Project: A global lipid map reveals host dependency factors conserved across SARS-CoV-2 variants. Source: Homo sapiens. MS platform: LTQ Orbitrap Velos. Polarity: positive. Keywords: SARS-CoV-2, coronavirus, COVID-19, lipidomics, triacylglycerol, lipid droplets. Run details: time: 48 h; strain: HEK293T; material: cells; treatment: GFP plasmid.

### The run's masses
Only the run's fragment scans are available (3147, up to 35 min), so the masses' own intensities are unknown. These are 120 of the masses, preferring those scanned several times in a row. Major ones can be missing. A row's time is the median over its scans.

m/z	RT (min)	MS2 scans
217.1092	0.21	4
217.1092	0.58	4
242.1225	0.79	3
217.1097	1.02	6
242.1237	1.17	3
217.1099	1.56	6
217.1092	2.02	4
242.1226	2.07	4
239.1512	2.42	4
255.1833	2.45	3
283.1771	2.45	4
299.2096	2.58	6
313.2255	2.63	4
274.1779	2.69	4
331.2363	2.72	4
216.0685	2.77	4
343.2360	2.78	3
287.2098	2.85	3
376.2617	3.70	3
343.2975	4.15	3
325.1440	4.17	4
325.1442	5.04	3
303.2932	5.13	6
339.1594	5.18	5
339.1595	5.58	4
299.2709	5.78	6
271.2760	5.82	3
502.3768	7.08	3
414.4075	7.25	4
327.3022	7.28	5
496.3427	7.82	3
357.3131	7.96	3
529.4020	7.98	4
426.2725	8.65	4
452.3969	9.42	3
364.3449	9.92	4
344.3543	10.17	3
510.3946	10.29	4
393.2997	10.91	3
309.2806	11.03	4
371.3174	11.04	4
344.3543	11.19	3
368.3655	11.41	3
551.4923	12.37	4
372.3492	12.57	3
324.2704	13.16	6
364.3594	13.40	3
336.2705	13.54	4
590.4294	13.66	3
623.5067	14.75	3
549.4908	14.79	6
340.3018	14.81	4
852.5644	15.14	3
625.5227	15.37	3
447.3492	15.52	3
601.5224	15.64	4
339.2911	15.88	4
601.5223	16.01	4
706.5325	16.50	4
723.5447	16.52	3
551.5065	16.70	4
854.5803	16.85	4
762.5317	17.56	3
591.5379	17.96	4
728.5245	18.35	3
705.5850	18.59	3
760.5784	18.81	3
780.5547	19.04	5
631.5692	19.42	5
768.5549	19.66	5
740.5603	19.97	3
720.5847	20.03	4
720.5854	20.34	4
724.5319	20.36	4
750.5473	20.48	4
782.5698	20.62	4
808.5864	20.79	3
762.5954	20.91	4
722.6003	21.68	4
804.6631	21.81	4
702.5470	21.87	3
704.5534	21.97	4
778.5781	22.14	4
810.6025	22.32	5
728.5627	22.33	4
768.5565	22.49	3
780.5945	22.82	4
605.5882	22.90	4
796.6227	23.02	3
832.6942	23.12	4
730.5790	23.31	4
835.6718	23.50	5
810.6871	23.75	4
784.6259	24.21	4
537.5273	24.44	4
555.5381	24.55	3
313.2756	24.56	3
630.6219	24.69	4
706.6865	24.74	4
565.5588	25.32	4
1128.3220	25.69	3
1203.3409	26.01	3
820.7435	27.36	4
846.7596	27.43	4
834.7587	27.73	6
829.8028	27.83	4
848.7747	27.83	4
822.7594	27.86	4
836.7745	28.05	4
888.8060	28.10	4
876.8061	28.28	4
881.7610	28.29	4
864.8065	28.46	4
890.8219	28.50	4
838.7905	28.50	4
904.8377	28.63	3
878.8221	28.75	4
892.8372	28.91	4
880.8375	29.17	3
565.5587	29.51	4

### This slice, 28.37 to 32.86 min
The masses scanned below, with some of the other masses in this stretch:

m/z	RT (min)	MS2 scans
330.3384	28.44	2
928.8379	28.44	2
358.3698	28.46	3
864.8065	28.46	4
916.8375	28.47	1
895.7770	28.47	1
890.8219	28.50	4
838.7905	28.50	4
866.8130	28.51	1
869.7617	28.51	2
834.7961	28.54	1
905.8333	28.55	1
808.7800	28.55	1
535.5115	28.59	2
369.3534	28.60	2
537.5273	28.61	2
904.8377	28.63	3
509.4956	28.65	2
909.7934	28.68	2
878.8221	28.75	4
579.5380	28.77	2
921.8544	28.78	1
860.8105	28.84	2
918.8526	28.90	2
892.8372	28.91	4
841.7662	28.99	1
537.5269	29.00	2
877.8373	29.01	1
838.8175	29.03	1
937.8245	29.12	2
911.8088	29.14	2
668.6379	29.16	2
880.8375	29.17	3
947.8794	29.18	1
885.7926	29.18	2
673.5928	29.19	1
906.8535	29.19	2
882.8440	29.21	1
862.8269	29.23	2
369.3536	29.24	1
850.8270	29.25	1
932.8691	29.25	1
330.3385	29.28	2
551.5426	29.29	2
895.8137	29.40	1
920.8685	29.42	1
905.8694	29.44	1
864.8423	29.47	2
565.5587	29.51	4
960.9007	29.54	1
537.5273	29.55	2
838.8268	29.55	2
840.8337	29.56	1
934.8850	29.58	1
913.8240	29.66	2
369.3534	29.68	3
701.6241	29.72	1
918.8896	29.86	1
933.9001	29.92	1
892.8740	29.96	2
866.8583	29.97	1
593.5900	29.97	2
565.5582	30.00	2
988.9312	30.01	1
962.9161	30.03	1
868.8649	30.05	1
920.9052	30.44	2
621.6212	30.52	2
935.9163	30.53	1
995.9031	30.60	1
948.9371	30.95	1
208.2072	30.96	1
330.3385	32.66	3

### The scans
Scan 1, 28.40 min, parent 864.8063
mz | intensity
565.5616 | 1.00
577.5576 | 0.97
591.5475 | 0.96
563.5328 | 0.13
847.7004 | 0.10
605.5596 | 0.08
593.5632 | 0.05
Best ion formula, uncertain: C54H106NO6+.

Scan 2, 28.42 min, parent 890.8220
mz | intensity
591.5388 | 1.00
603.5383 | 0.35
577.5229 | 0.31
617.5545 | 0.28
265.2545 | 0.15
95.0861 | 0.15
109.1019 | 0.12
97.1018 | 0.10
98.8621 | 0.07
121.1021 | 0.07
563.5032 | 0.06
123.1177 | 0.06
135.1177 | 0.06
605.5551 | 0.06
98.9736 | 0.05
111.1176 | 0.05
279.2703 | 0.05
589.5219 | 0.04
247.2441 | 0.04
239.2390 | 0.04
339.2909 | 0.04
Level 3: TG 53:2 | C56H104O6 | [M+NH4]+.
Peak formulas, by exact mass: 95.0861: C7H11+; 97.1018: C7H13+; 109.1019: C8H13+; 111.1176: C8H15+; 121.1021: C9H13+; 123.1177: C9H15+; 135.1177: C10H15+; 239.2390: C16H31O+; 247.2441: C18H31+; 265.2545: C18H33O+; 279.2703: C19H35O+; 339.2909: C21H39O3+; 577.5229: C37H69O4+; 589.5219: C38H69O4+; 591.5388: C38H71O4+; 603.5383: C39H71O4+; 605.5551: C39H73O4+; 617.5545: C40H73O4+

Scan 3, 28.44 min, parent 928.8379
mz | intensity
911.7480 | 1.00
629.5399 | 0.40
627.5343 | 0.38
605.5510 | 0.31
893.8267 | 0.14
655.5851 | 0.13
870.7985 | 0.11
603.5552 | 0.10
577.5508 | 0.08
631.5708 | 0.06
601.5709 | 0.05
Composition C59H110NO6+; not identified further.

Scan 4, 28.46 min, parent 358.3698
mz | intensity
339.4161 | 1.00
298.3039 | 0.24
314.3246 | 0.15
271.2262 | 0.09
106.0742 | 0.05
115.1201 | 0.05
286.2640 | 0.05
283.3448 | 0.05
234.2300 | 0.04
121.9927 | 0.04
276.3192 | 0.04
Best ion formula, uncertain: C22H48NO2+. Some main peaks are unassigned, so the spectrum may be mixed.

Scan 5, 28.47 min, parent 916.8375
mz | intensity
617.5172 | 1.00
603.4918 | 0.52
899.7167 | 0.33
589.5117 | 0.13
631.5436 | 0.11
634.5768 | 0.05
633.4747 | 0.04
Best ion formula, uncertain: C58H110NO6+.
Peak formulas, by exact mass: 589.5117: C37H67NO4+•; 617.5172: C39H69O5+

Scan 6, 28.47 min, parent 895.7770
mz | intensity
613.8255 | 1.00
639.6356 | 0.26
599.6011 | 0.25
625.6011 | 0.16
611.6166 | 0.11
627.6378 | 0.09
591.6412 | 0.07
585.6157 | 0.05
Appears at about the same time as scan 2, and the two masses fit one molecule, C56H104O6, as [M+NH4]+ there and [M+Na]+ here. That would make the ion C56H104NaO6+.

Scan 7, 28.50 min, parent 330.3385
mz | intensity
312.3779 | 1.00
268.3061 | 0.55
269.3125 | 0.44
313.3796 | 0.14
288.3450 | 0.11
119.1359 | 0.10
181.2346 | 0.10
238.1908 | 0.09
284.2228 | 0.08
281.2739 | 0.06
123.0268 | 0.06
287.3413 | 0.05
Composition C20H44NO2+; not identified further. Some main peaks are unassigned, so the spectrum may be mixed.

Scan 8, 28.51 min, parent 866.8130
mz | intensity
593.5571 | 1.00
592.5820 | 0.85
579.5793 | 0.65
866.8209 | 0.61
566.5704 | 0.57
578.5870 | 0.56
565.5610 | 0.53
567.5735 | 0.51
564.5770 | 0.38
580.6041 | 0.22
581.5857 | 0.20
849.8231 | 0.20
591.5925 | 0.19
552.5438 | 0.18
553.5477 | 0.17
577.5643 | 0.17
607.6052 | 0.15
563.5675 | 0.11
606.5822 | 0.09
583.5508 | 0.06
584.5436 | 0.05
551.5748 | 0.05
Best ion formula, uncertain: C54H106NO6+. What was isolated is the M+2 isotope of that ion.

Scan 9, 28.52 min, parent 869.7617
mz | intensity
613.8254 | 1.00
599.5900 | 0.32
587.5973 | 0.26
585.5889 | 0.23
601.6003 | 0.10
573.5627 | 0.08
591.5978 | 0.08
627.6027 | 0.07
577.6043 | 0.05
Composition C54H102NaO6+; not identified further. This scan alone may not settle the call.

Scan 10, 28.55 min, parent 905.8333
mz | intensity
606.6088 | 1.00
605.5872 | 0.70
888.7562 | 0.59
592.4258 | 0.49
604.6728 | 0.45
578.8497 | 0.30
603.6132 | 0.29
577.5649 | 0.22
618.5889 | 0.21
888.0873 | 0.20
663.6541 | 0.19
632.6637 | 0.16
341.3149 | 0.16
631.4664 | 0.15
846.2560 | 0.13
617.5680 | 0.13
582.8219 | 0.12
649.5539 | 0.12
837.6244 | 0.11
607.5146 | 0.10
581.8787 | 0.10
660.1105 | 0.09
Best ion formula, uncertain: C56H109N2O6+. Another ion of the same compound would help confirm this.

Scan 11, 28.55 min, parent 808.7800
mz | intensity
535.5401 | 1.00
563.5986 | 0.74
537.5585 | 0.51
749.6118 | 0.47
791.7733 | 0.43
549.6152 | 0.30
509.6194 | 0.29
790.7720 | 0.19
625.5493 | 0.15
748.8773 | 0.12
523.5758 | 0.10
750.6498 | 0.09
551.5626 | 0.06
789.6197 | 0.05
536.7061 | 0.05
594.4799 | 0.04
Best ion formula, uncertain: C51H102NO5+.

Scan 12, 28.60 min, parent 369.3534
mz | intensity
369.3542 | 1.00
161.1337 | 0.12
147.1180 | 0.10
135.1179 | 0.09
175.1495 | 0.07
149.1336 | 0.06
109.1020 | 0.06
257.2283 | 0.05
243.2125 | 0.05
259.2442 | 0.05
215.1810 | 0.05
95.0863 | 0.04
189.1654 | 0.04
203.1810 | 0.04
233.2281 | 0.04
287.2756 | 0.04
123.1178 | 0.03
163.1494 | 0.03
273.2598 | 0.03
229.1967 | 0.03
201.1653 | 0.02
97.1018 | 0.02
Composition C27H45+; not identified further.
Peak formulas, by exact mass: 95.0863: C7H11+; 97.1018: C7H13+; 109.1020: C8H13+; 123.1178: C9H15+; 135.1179: C10H15+; 147.1180: C11H15+; 149.1336: C11H17+; 161.1337: C12H17+; 163.1494: C12H19+; 175.1495: C13H19+; 189.1654: C14H21+; 201.1653: C15H21+; 203.1810: C15H23+; 215.1810: C16H23+; 229.1967: C17H25+; 233.2281: C17H29+; 243.2125: C18H27+; 257.2283: C19H29+; 259.2442: C19H31+; 273.2598: C20H33+ (loss of C7H12); 287.2756: C21H35+ (loss of C6H10); 369.3542: precursor

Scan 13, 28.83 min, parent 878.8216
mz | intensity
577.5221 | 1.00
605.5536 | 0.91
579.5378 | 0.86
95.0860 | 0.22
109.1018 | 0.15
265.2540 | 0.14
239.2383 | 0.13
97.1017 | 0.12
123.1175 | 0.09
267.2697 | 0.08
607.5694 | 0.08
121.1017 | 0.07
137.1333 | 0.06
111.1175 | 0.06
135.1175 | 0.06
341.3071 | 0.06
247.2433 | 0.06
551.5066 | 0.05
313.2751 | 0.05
triacylglycerol; TG 52:1; C55H104O6; [M+NH4]+.
Peak formulas, by exact mass: 95.0860: C7H11+; 97.1017: C7H13+; 109.1018: C8H13+; 111.1175: C8H15+; 121.1017: C9H13+; 123.1175: C9H15+; 135.1175: C10H15+; 137.1333: C10H17+; 239.2383: C16H31O+; 247.2433: C18H31+; 265.2540: C18H33O+; 267.2697: C18H35O+; 313.2751: C19H37O3+; 341.3071: C21H41O3+; 551.5066: C35H67O4+; 577.5221: C37H69O4+; 579.5378: C37H71O4+; 605.5536: C39H73O4+; 607.5694: C39H75O4+

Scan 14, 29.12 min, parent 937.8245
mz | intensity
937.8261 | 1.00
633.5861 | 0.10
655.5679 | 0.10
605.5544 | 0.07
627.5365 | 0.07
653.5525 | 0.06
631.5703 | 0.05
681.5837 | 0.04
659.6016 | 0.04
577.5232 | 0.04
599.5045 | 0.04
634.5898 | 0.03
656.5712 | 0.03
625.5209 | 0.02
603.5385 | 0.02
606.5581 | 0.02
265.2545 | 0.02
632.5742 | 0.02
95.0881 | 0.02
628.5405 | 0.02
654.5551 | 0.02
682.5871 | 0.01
Likely formula C59H110O6 ([M+Na]+, ion C59H110NaO6+).
Peak formulas, by exact mass: 265.2545: C18H33O+; 577.5232: C37H69O4+; 599.5045: C37H68NaO4+; 603.5385: C39H71O4+; 605.5544: C39H73O4+; 625.5209: C39H70NaO4+; 627.5365: C39H72NaO4+; 631.5703: C41H75O4+; 633.5861: C41H77O4+; 653.5525: C41H74NaO4+; 655.5679: C41H76NaO4+; 659.6016: C43H79O4+; 681.5837: C43H78NaO4+; 937.8261: precursor

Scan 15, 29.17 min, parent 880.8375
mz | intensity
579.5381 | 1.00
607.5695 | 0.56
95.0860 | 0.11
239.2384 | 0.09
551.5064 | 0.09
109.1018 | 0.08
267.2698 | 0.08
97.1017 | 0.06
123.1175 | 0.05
triacylglycerol; TG 52:0; C55H106O6; [M+NH4]+.
Peak formulas, by exact mass: 95.0860: C7H11+; 97.1017: C7H13+; 109.1018: C8H13+; 123.1175: C9H15+; 239.2384: C16H31O+; 267.2698: C18H35O+; 551.5064: C35H67O4+; 579.5381: C37H71O4+; 607.5695: C39H75O4+

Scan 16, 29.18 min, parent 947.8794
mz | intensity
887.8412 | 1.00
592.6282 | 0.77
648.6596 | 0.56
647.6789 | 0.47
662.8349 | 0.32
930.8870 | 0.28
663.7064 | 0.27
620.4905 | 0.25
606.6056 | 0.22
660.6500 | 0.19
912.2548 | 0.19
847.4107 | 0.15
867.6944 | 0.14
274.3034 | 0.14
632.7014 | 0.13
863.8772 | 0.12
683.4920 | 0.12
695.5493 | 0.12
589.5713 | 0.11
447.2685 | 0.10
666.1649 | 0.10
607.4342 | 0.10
Best ion formula, uncertain: C59H115N2O6+. Another ion of the same compound would help confirm this.

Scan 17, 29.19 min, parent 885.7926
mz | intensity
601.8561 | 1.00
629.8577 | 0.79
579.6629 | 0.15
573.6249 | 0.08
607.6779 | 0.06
Comes out with scan 15, and together they fit one molecule, C55H106O6, as [M+NH4]+ there and [M+Na]+ here. So this ion is probably C55H106NaO6+.

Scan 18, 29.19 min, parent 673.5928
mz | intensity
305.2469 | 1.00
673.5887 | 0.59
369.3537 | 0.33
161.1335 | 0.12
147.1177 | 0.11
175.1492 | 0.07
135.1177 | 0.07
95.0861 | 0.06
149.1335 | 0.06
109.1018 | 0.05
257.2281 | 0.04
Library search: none. Candidate ion formulas, none certain: C45H78NaO2+ 0.13. Fragments with one fitting formula: 161.1335 C12H17+, 149.1335 C11H17+, 147.1177 C11H15+, 135.1177 C10H15+, 109.1018 C8H13+, 95.0861 C7H11+.

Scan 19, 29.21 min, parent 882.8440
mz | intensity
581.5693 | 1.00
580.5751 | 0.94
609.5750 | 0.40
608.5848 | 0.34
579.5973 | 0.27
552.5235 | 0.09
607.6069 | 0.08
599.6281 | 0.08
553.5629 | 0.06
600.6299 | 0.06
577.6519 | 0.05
Best ion formula, uncertain: C55H110NO6+. What was isolated is the M+2 isotope of that ion.

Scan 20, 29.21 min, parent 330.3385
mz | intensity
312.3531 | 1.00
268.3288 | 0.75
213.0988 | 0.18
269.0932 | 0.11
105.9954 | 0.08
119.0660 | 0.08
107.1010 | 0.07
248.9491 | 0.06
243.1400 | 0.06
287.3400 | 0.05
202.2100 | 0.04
Best ion formula, uncertain: C20H44NO2+. Some main peaks are unassigned, so the spectrum may be mixed.

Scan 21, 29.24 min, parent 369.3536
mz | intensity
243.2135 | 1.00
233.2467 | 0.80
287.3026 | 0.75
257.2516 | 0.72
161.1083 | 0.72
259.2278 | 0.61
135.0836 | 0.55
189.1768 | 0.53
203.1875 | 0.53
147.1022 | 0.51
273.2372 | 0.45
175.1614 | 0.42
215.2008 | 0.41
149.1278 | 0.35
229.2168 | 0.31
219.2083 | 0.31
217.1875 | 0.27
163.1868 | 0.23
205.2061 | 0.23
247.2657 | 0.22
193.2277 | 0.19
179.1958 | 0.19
Composition C27H45+; not identified further. This scan alone may not settle the call. Some main peaks are unassigned, so the spectrum may be mixed.

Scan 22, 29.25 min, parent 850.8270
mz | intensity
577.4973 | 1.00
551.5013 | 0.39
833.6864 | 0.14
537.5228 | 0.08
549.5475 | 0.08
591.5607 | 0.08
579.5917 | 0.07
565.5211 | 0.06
Best ion formula, uncertain: C54H108NO5+. Some main peaks are unassigned, so the spectrum may be mixed.

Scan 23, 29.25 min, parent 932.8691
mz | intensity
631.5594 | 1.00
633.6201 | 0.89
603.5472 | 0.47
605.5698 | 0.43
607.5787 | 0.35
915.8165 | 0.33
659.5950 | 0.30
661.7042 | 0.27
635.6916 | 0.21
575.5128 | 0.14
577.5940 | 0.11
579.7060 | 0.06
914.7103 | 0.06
Composition C59H114NO6+; not identified further.

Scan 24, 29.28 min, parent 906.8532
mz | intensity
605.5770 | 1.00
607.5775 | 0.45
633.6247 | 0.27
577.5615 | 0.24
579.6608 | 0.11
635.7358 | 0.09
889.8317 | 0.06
Composition C57H112NO6+; not identified further.

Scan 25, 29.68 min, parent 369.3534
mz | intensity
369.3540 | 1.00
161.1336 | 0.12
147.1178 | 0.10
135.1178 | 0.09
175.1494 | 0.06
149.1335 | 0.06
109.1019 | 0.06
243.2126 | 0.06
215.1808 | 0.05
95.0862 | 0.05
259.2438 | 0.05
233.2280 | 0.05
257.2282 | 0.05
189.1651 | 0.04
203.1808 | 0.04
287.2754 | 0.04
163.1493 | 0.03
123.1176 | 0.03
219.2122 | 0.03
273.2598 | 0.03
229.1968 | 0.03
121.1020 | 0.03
Composition C27H45+; not identified further. Likely class: Steroids and steroid derivatives.
Peak formulas, by exact mass: 95.0862: C7H11+; 109.1019: C8H13+; 121.1020: C9H13+; 123.1176: C9H15+; 135.1178: C10H15+; 147.1178: C11H15+; 149.1335: C11H17+; 161.1336: C12H17+; 163.1493: C12H19+; 175.1494: C13H19+; 189.1651: C14H21+; 203.1808: C15H23+; 215.1808: C16H23+; 219.2122: C16H27+; 229.1968: C17H25+; 233.2280: C17H29+; 243.2126: C18H27+; 257.2282: C19H29+; 259.2438: C19H31+; 273.2598: C20H33+ (loss of C7H12); 287.2754: C21H35+ (loss of C6H10); 369.3540: precursor

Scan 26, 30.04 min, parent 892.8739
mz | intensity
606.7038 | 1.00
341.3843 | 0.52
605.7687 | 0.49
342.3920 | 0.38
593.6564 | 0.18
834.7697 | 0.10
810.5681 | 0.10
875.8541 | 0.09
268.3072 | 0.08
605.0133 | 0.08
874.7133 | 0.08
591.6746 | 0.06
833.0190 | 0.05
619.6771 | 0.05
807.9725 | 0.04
Best ion formula, uncertain: C57H114NO5+.

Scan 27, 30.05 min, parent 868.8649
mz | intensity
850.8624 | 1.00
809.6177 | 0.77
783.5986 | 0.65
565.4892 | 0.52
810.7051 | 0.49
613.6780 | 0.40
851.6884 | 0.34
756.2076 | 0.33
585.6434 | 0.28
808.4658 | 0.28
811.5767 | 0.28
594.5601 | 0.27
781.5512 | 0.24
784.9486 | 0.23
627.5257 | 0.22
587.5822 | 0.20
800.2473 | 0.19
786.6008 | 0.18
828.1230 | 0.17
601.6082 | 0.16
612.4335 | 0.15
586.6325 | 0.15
Best ion formula, uncertain: C55H112NO5+. What was isolated is the M+2 isotope of that ion.

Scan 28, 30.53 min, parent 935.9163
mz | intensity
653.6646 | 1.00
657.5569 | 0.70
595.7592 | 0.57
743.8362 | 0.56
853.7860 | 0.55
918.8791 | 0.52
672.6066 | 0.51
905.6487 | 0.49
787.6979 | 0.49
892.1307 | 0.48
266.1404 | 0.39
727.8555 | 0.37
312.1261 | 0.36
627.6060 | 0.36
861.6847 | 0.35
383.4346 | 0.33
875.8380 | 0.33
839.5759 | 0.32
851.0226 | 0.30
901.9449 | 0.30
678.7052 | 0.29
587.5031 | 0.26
Best ion formula, uncertain: C59H119N2O5+. Another ion of the same compound would help confirm this.

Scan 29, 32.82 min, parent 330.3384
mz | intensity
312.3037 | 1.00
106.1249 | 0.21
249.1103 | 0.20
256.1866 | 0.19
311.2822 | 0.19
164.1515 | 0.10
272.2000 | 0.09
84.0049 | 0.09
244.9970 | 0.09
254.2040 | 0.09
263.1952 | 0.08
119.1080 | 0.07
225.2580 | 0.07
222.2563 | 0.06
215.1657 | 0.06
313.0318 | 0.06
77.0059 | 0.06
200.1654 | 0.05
Composition C20H44NO2+; not identified further.
Peak formulas, by exact mass: 119.1080: C6H15O2+
Candidates for C20H40O2 [M+NH4]+, with the chance of each: eicosanoate, CCCCCCCCCCCCCCCCCCCC(=O)O 0.47; ethyl stearate, CCCCCCCCCCCCCCCCCC(=O)OCC 0.07; Octadecyl acetate, CCCCCCCCCCCCCCCCCCOC(C)=O 0.04; something else 0.42

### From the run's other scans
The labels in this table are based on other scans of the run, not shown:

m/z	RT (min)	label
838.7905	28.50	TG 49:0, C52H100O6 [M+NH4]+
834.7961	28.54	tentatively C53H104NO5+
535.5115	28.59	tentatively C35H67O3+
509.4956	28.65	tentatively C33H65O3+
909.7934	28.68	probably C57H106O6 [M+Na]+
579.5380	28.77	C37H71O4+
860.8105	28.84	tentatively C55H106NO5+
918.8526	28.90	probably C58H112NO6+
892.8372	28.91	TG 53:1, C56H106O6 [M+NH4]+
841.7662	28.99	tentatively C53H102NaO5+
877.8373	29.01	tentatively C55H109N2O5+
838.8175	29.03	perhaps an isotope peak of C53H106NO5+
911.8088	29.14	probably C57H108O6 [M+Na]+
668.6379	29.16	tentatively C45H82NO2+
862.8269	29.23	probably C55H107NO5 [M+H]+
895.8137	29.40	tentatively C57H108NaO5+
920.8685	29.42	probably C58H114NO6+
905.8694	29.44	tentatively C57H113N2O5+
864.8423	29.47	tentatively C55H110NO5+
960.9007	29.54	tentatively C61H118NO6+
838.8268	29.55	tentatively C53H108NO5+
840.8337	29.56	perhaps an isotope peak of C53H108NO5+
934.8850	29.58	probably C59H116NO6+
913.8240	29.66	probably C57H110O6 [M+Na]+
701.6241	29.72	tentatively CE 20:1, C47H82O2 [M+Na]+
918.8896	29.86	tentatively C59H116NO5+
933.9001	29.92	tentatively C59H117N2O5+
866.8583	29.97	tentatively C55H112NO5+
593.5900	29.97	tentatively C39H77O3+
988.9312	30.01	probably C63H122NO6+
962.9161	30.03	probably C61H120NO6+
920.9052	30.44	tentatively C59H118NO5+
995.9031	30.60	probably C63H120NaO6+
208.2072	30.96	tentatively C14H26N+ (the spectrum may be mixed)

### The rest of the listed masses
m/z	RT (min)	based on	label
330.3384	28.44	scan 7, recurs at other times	probably C20H44NO2+ (the spectrum may be mixed) (perhaps background, or a peak's tail)
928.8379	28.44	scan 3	probably C59H110NO6+
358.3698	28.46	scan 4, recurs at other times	tentatively C22H48NO2+ (the spectrum may be mixed) (perhaps background, or a peak's tail)
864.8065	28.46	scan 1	tentatively C54H106NO6+
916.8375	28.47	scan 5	tentatively C58H110NO6+
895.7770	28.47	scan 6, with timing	probably [M+Na]+ of the molecule that gives 890.8219 (TG 53:2)
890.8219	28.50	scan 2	TG 53:2, C56H104O6 [M+NH4]+
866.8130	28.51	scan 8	perhaps an isotope peak of C54H106NO6+
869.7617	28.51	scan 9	probably C54H102NaO6+
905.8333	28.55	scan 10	tentatively C56H109N2O6+
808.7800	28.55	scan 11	tentatively C51H102NO5+
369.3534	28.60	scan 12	C27H45+
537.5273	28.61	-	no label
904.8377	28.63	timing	probably [M+NH4]+ of the molecule that gives 909.7934 (C57H106O6)
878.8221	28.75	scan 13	TG 52:1, C55H104O6 [M+NH4]+
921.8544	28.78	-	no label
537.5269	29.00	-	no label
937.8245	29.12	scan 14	probably C59H110O6 [M+Na]+
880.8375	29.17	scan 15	TG 52:0, C55H106O6 [M+NH4]+
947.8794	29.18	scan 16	tentatively C59H115N2O6+
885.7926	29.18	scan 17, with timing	probably [M+Na]+ of the molecule that gives 880.8375 (TG 52:0)
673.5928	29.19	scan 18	no label
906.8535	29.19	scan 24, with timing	probably [M+NH4]+ of the molecule that gives 911.8088 (C57H108O6)
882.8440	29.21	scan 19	perhaps an isotope peak of C55H110NO6+
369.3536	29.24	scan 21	probably C27H45+ (the spectrum may be mixed)
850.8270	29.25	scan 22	tentatively C54H108NO5+ (the spectrum may be mixed)
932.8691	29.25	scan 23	probably C59H114NO6+
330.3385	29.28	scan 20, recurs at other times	tentatively C20H44NO2+ (the spectrum may be mixed) (perhaps background, or a peak's tail)
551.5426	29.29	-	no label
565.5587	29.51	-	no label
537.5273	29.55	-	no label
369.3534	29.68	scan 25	C27H45+
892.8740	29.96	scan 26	tentatively C57H114NO5+
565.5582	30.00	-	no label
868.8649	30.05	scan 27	perhaps an isotope peak of C55H112NO5+
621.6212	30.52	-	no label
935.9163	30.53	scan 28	tentatively C59H119N2O5+
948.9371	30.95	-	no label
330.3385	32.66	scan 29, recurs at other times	C20H44NO2+ (perhaps background, or a peak's tail)

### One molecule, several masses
- At 28.50 min, 2 masses probably come from one molecule, TG 53:2 (C56H104O6): 890.8219 [M+NH4]+ and 895.7770 [M+Na]+.
- At 28.68 min, 2 masses probably come from one molecule, C57H106O6: 909.7934 [M+Na]+ and 904.8377 [M+NH4]+.
- At 29.14 min, 2 masses probably come from one molecule, C57H108O6: 911.8088 [M+Na]+ and 906.8535 [M+NH4]+.
- At 29.17 min, 2 masses probably come from one molecule, TG 52:0 (C55H106O6): 880.8375 [M+NH4]+ and 885.7926 [M+Na]+.